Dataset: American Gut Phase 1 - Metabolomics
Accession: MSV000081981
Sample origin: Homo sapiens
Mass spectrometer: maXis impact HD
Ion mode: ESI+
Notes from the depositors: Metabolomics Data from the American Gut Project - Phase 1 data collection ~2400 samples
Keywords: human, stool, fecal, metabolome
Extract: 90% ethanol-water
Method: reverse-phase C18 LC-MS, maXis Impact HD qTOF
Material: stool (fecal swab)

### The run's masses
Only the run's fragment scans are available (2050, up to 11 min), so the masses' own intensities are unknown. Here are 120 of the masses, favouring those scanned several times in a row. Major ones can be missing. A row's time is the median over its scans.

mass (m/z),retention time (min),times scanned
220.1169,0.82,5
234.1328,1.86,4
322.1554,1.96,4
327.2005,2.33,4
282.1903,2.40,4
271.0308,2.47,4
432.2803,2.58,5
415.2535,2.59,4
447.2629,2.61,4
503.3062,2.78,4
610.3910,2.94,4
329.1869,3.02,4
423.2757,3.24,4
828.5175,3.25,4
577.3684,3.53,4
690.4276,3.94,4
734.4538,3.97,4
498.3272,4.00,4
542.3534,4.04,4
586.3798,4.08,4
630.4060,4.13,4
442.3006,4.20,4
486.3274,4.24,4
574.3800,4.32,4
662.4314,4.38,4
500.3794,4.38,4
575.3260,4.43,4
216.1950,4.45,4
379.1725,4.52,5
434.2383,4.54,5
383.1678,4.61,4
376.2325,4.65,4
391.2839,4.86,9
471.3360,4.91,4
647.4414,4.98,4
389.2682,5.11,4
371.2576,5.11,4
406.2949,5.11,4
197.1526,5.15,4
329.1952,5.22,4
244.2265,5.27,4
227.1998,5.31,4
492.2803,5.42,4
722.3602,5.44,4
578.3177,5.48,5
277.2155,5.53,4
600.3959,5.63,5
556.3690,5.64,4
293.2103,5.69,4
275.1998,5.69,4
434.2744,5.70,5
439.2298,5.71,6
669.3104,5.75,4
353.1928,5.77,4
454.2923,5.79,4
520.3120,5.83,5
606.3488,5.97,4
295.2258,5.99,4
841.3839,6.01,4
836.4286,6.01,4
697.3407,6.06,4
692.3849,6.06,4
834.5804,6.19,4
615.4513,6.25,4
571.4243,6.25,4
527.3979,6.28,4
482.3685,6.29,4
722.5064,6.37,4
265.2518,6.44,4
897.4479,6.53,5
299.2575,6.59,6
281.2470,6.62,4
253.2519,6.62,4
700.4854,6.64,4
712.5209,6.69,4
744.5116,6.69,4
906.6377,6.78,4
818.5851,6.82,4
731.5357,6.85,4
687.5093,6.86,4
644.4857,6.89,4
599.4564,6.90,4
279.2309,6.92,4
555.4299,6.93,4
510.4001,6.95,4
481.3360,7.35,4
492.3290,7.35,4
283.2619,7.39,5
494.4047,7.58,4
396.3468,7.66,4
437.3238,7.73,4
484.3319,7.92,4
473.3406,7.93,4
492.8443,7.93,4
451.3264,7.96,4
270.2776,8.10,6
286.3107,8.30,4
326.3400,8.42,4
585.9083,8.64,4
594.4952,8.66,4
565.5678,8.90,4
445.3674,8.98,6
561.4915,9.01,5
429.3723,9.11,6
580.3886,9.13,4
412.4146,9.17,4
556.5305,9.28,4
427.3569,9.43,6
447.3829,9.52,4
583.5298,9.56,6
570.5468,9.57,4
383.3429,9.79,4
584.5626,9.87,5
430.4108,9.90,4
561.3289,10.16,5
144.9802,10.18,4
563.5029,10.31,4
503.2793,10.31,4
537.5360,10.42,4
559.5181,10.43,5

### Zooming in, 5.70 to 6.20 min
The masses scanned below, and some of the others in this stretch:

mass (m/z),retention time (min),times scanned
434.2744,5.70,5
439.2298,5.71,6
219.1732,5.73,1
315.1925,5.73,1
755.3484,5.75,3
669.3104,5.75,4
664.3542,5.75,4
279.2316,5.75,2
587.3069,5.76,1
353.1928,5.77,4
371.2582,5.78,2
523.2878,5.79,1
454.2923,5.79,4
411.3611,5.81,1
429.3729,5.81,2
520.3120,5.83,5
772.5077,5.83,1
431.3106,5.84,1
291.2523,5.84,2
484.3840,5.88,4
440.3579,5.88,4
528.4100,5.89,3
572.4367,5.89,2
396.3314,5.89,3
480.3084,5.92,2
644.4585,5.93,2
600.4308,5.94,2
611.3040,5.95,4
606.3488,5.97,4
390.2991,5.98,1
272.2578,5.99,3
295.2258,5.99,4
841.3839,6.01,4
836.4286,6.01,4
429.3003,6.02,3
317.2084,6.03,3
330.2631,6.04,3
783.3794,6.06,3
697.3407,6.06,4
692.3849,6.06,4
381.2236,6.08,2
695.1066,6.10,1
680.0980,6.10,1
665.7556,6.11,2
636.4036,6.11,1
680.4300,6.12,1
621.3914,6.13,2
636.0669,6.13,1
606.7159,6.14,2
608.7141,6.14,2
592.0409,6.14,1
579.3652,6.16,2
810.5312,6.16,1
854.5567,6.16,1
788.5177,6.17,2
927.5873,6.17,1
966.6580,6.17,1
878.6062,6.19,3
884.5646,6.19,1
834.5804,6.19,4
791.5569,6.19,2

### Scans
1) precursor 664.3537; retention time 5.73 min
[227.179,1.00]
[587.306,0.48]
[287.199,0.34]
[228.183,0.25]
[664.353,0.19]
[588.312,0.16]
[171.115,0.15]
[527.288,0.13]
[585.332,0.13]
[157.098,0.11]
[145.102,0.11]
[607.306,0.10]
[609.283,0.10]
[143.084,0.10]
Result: Ion formula probably C31H54NO14+. This ion alone may not settle the call.
Peak formulas, by exact mass: m/z 143.084 C11H11+; m/z 171.115 C13H15+; m/z 227.179 C17H23+; m/z 287.199 C19H27O2+; m/z 664.353 precursor

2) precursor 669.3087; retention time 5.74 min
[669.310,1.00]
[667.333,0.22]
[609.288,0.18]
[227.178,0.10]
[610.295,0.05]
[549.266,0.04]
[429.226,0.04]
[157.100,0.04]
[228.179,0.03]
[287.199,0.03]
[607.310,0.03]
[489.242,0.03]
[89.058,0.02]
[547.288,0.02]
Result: Neutral losses: C6H12O6 to 489.242. Fragments with one fitting formula: 157.100 C12H13+.

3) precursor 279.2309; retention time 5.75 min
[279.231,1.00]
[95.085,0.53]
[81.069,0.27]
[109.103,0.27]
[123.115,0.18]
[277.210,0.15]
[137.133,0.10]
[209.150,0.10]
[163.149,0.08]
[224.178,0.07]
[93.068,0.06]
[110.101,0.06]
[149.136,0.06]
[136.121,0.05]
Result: Ion formula C18H31O2+; adduct and structure open. A better scan would help confirm this.

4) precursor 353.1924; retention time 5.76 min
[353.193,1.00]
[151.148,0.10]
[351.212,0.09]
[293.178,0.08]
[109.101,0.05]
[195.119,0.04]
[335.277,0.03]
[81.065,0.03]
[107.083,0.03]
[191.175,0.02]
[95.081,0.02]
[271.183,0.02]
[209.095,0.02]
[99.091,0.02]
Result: Ion formula probably C17H30NaO6+. A better scan would help confirm this.

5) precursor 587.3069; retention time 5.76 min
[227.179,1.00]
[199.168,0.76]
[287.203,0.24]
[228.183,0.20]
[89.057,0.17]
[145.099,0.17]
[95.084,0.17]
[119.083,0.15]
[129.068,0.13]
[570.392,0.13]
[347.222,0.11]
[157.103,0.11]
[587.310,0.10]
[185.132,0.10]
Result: Ion formula probably C29H47O12+. A better scan would help confirm this.
Peak formulas, by exact mass: m/z 95.084 C7H11+; m/z 119.083 C9H11+; m/z 129.068 C10H9+; m/z 145.099 C11H13+; m/z 185.132 C14H17+; m/z 199.168 C12H23O2+; m/z 227.179 C17H23+

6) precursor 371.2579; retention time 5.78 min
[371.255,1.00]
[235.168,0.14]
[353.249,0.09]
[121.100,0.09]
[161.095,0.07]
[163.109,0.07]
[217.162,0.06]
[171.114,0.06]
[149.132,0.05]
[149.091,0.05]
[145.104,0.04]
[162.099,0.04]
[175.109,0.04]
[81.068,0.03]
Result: Ion formula C24H35O3+; adduct and structure open.

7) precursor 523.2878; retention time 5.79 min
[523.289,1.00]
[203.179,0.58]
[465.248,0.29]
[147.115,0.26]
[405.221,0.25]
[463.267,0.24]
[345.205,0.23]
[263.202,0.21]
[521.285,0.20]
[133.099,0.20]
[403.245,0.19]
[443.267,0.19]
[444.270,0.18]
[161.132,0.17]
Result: Fragments with one fitting formula: 161.132 C12H17+.

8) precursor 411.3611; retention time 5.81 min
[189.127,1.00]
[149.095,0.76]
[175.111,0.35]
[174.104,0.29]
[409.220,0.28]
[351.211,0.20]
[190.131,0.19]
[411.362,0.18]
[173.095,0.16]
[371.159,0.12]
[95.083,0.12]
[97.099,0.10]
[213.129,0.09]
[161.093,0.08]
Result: Ion formula probably C29H47O+.
Possible structures for C29H46O [M+H]+ (probability): Stigmasta-4,6-dien-3-one, CCC(CCC(C)C1CCC2C3C=CC4=CC(=O)CCC4(C)C3CCC12C)C(C)C 0.09; CCC1=CC2=CC(=O)CCC2(C)C2CCC3(C)C(C(C)CCCC(C)C)CCC3C12 0.03; none of these 0.88
Peak formulas, by exact mass: m/z 149.095 C10H13O+; m/z 173.095 C12H13O+; m/z 175.111 C12H15O+; m/z 189.127 C13H17O+; m/z 411.362 precursor

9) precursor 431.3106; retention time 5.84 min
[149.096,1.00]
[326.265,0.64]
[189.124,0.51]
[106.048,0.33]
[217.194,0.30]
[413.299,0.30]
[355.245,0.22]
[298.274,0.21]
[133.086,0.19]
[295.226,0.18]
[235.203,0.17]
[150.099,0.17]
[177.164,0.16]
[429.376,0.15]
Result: Ion formula probably C22H43N2O6+. A better scan would help confirm this.

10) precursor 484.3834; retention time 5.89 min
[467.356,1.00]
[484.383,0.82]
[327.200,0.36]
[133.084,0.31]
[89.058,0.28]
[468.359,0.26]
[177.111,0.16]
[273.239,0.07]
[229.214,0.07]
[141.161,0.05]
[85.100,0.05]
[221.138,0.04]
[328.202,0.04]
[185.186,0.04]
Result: [M+NH4]+ of C24H50O8; a weak lead is CCCCCCCCCCOCCOCCOCCOCCOCCOCCOCCO or something close to it. Class: Organooxygen compounds.
Peak formulas, by exact mass: m/z 85.100 C6H13+; m/z 89.058 C4H9O2+; m/z 133.084 C6H13O3+; m/z 141.161 C10H21+; m/z 221.138 C10H21O5+; m/z 229.214 C14H29O2+; m/z 327.200 C14H31O8+; m/z 467.356 C24H51O8+ (NH3 lost); m/z 484.383 precursor

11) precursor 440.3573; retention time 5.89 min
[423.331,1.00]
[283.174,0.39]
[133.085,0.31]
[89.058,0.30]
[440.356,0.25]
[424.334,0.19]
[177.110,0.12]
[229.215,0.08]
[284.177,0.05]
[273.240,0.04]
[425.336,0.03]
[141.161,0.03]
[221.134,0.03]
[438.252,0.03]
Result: Ion formula C22H50NO7+; adduct and structure open. A better scan would help confirm this.

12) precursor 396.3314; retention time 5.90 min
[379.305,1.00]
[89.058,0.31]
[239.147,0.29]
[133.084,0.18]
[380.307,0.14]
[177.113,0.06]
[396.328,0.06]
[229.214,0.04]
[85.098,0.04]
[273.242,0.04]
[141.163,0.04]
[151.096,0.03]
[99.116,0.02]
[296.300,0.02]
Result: Ion formula C20H46NO6+; adduct and structure open. A better scan would help confirm this.

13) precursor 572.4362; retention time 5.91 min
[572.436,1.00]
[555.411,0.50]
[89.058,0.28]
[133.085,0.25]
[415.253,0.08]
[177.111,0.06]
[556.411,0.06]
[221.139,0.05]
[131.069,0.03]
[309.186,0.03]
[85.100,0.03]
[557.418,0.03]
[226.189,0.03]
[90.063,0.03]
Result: Ion formula probably C28H62NO10+.
Possible structures for C28H58O10 [M+NH4]+ (probability): CCCCCCCCCCOCCOCCOCCOCCOCCOCCOCCOCCOCCO 0.15; none of these 0.85
Peak formulas, by exact mass: m/z 85.100 C6H13+; m/z 89.058 C4H9O2+; m/z 131.069 C6H11O3+; m/z 133.085 C6H13O3+; m/z 309.186 C14H29O7+; m/z 415.253 C18H39O10+; m/z 572.436 precursor

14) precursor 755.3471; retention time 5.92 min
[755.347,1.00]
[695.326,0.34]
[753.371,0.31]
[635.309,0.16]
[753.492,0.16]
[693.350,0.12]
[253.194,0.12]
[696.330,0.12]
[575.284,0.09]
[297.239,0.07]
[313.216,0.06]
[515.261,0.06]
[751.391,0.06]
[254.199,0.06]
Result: Neutral losses: C6H12O6 to 575.284.

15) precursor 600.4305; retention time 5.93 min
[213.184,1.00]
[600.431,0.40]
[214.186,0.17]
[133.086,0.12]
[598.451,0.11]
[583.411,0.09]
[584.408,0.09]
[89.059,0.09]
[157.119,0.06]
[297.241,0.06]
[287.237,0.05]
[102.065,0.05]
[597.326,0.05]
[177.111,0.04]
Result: Ion C29H62NO11+, likely [M+NH4]+ of C29H58O11; structure open. A better scan would help confirm this.
Possible structures for C29H58O11 [M+NH4]+ (probability): CCCCCCCCCCC(=O)OCCOCCOCCOCCOCCOCCOCCOCCOCCO (in silico) 0.17; none of these 0.83
Peak formulas, by exact mass: m/z 89.059 C4H9O2+; m/z 133.086 C6H13O3+; m/z 213.184 C13H25O2+; m/z 297.241 C18H33O3+; m/z 600.431 precursor

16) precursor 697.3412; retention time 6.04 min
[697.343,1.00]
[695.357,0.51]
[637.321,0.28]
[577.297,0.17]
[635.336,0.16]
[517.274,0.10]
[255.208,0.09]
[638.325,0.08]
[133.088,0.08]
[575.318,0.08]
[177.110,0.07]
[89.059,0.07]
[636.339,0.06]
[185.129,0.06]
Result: Neutral losses: C6H12O6 to 517.274. Fragments with one fitting formula: 89.059 C4H9O2+.

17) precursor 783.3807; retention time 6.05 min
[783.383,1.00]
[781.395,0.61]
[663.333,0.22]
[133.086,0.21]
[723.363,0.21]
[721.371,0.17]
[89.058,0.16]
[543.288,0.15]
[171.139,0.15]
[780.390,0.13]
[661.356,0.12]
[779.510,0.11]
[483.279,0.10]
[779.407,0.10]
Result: Not annotated.

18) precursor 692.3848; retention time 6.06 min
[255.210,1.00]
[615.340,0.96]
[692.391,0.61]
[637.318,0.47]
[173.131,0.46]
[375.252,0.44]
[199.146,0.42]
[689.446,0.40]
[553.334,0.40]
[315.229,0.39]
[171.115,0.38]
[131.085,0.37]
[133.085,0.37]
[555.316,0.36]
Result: Fragments with one fitting formula: 173.131 C13H17+, 131.085 C10H11+.

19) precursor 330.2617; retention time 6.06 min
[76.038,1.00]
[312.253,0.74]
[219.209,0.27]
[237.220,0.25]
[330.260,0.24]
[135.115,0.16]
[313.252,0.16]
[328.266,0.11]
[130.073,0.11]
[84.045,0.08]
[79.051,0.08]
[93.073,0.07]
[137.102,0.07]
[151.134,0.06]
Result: [M+H]+ of C18H35NO4; a weak lead is 3-hydroxyhexadecanoyl glycine, CCCCCCCCCCCCCC(O)CC(=O)NCC(=O)O or something close to it. A better scan would help confirm this.
Possible structures for C18H35NO4 [M+H]+ (probability): 3-hydroxyhexadecanoyl glycine, CCCCCCCCCCCCCC(O)CC(=O)NCC(=O)O 0.20; none of these 0.80
Peak formulas, by exact mass: m/z 76.038 C2H6NO2+; m/z 135.115 C10H15+; m/z 219.209 C16H27+; m/z 237.220 C16H29O+ (C2H7NO3 lost); m/z 330.260 precursor

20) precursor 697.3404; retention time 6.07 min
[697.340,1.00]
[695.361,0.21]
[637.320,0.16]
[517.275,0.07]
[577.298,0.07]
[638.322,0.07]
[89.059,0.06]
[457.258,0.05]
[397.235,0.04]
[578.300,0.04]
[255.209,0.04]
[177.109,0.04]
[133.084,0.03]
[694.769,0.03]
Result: Ion formula probably C33H54NaO14+. A better scan would help confirm this.
Peak formulas, by exact mass: m/z 89.059 C4H9O2+; m/z 133.084 C6H13O3+; m/z 255.209 C19H27+; m/z 457.258 C20H41O11+; m/z 517.275 C27H42NaO8+; m/z 637.320 C33H49O12+; m/z 697.340 precursor

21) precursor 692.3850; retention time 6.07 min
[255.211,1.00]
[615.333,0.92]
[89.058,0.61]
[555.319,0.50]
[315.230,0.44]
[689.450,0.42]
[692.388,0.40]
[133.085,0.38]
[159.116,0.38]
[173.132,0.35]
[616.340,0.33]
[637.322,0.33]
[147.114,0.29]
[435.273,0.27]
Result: Ion formula probably C33H58NO14+. A better scan would help confirm this.
Peak formulas, by exact mass: m/z 89.058 C4H9O2+; m/z 133.085 C6H13O3+; m/z 159.116 C12H15+; m/z 173.132 C13H17+; m/z 315.230 C21H31O2+; m/z 435.273 C25H39O6+; m/z 615.333 C31H51O12+ (C2H7NO2 lost); m/z 616.340 C31H52O12+•; m/z 637.322 C29H51NO14+•

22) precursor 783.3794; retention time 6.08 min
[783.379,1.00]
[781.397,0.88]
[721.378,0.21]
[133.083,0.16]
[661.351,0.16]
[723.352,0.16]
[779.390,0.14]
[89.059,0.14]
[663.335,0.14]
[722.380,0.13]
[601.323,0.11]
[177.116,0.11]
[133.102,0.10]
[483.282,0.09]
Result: Neutral losses: C2H4O2 to 723.352. Fragments with one fitting formula: 89.059 C4H9O2+.

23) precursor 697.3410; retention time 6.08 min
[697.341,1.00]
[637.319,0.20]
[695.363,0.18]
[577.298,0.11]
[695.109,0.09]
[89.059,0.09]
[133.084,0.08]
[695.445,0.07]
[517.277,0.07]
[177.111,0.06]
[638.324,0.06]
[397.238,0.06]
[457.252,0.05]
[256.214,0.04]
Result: Neutral losses: C2H4O2 to 637.319, C6H12O6 to 517.277. Fragments with one fitting formula: 89.059 C4H9O2+.

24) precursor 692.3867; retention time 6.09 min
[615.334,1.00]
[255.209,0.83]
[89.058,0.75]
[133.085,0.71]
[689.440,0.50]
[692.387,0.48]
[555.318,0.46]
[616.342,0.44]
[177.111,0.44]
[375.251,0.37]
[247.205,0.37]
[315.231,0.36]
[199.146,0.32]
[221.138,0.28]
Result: Ion formula probably C33H58NO14+.
Peak formulas, by exact mass: m/z 89.058 C4H9O2+; m/z 133.085 C6H13O3+; m/z 199.146 C15H19+; m/z 221.138 C10H21O5+; m/z 247.205 C17H27O+; m/z 255.209 C19H27+; m/z 315.231 C21H31O2+; m/z 375.251 C23H35O4+; m/z 615.334 C31H51O12+ (C2H7NO2 lost); m/z 616.342 C31H52O12+•; m/z 692.387 precursor

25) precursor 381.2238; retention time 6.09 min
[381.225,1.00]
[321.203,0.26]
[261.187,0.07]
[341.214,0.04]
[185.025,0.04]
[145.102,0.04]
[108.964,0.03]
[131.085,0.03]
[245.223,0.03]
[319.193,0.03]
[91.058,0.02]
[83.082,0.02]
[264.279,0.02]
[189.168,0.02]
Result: Neutral losses: C2H4O2 to 321.203. Fragments with one fitting formula: 131.085 C10H11+.

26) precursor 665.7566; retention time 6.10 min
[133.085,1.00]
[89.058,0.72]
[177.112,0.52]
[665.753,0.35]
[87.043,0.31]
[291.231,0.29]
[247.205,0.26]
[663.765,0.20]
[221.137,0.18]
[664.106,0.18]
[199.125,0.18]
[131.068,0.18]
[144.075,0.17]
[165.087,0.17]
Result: Fragments with one fitting formula: 87.043 C4H7O2+.

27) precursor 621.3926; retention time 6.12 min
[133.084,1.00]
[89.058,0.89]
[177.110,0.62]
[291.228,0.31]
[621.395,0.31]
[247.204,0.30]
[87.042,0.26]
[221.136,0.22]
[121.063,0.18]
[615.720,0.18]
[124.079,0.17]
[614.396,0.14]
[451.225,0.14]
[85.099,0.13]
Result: Fragments with one fitting formula: 89.058 C4H9O2+, 85.099 C6H13+.

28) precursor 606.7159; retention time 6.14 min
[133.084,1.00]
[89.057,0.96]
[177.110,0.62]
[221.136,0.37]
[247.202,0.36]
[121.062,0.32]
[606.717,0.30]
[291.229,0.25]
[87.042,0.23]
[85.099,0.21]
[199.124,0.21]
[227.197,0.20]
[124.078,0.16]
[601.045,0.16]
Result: Fragments with one fitting formula: 85.099 C6H13+.

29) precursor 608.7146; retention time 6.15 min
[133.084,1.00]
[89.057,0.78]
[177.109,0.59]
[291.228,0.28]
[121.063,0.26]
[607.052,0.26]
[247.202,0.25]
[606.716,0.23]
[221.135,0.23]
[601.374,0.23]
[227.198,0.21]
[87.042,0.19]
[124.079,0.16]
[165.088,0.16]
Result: Unknown.

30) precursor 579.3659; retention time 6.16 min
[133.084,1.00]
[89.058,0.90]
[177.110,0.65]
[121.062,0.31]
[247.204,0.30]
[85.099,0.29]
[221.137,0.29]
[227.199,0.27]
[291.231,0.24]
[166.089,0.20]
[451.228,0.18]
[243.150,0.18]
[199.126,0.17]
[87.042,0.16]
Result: No annotation.

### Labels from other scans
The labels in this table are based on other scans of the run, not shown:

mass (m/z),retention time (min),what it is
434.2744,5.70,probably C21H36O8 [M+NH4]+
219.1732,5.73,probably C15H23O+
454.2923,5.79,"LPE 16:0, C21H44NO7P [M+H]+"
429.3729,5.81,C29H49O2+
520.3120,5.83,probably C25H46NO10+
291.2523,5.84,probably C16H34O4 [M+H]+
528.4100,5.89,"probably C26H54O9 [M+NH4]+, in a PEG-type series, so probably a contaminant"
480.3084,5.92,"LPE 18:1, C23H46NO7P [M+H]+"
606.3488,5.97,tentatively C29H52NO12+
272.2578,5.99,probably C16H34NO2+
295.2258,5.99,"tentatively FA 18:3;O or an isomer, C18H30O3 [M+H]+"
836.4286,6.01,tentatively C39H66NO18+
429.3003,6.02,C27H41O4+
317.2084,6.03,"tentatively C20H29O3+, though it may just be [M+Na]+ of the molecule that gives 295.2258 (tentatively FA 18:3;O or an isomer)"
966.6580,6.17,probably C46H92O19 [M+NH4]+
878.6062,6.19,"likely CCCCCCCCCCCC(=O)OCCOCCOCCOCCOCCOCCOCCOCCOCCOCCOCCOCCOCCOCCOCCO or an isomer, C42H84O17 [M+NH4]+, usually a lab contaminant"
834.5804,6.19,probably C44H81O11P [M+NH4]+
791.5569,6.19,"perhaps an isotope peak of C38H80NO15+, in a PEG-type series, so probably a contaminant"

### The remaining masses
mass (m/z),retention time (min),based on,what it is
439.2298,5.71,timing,probably [M+Na]+ of the molecule that gives 434.2744 (C21H36O8)
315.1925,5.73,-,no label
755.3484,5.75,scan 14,no label
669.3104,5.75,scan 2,no label
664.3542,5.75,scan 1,tentatively C31H54NO14+
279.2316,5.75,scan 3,probably C18H31O2+
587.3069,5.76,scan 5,tentatively C29H47O12+
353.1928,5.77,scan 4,tentatively C17H30NaO6+
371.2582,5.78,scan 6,probably C24H35O3+
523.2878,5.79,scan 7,no label
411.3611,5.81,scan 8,tentatively C29H47O+
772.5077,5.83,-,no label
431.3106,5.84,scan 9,tentatively C22H43N2O6+
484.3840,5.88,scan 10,"tentatively CCCCCCCCCCOCCOCCOCCOCCOCCOCCOCCO or an isomer, C24H50O8 [M+NH4]+, usually a lab contaminant"
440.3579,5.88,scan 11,"probably C22H50NO7+, in a PEG-type series, so probably a contaminant"
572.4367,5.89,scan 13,"tentatively C28H62NO10+, in a PEG-type series, so probably a contaminant"
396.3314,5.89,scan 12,"probably C20H46NO6+, in a PEG-type series, so probably a contaminant"
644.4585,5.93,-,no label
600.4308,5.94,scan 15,probably C29H58O11 [M+NH4]+
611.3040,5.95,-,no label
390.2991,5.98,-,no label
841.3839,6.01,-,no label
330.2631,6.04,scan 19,"tentatively 3-hydroxyhexadecanoyl glycine or an isomer, C18H35NO4 [M+H]+"
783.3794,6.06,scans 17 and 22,no label
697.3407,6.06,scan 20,tentatively C33H54NaO14+
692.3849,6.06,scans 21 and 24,tentatively C33H58NO14+
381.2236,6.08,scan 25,no label
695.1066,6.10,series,"likely an ethoxylated polymer, one of a series 44.026 Da apart in neutral mass"
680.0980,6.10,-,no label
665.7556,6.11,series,"likely an ethoxylated polymer, one of a series 44.026 Da apart in neutral mass"
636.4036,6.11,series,"likely an ethoxylated polymer, one of a series 44.026 Da apart in neutral mass"
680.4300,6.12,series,"likely an ethoxylated polymer, one of a series 44.026 Da apart in neutral mass"
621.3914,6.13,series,"likely an ethoxylated polymer, one of a series 44.026 Da apart in neutral mass"
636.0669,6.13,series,"likely an ethoxylated polymer, one of a series 44.026 Da apart in neutral mass"
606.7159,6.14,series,"likely an ethoxylated polymer, one of a series 44.026 Da apart in neutral mass"
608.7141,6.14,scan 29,no label
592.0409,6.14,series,"likely an ethoxylated polymer, one of a series 44.026 Da apart in neutral mass"
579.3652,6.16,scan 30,no label
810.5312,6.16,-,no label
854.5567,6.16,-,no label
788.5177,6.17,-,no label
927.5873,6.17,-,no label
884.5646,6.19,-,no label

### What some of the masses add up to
- At 5.70 min, 2 masses probably come from one molecule, C21H36O8: 434.2744 [M+NH4]+ and 439.2298 [M+Na]+.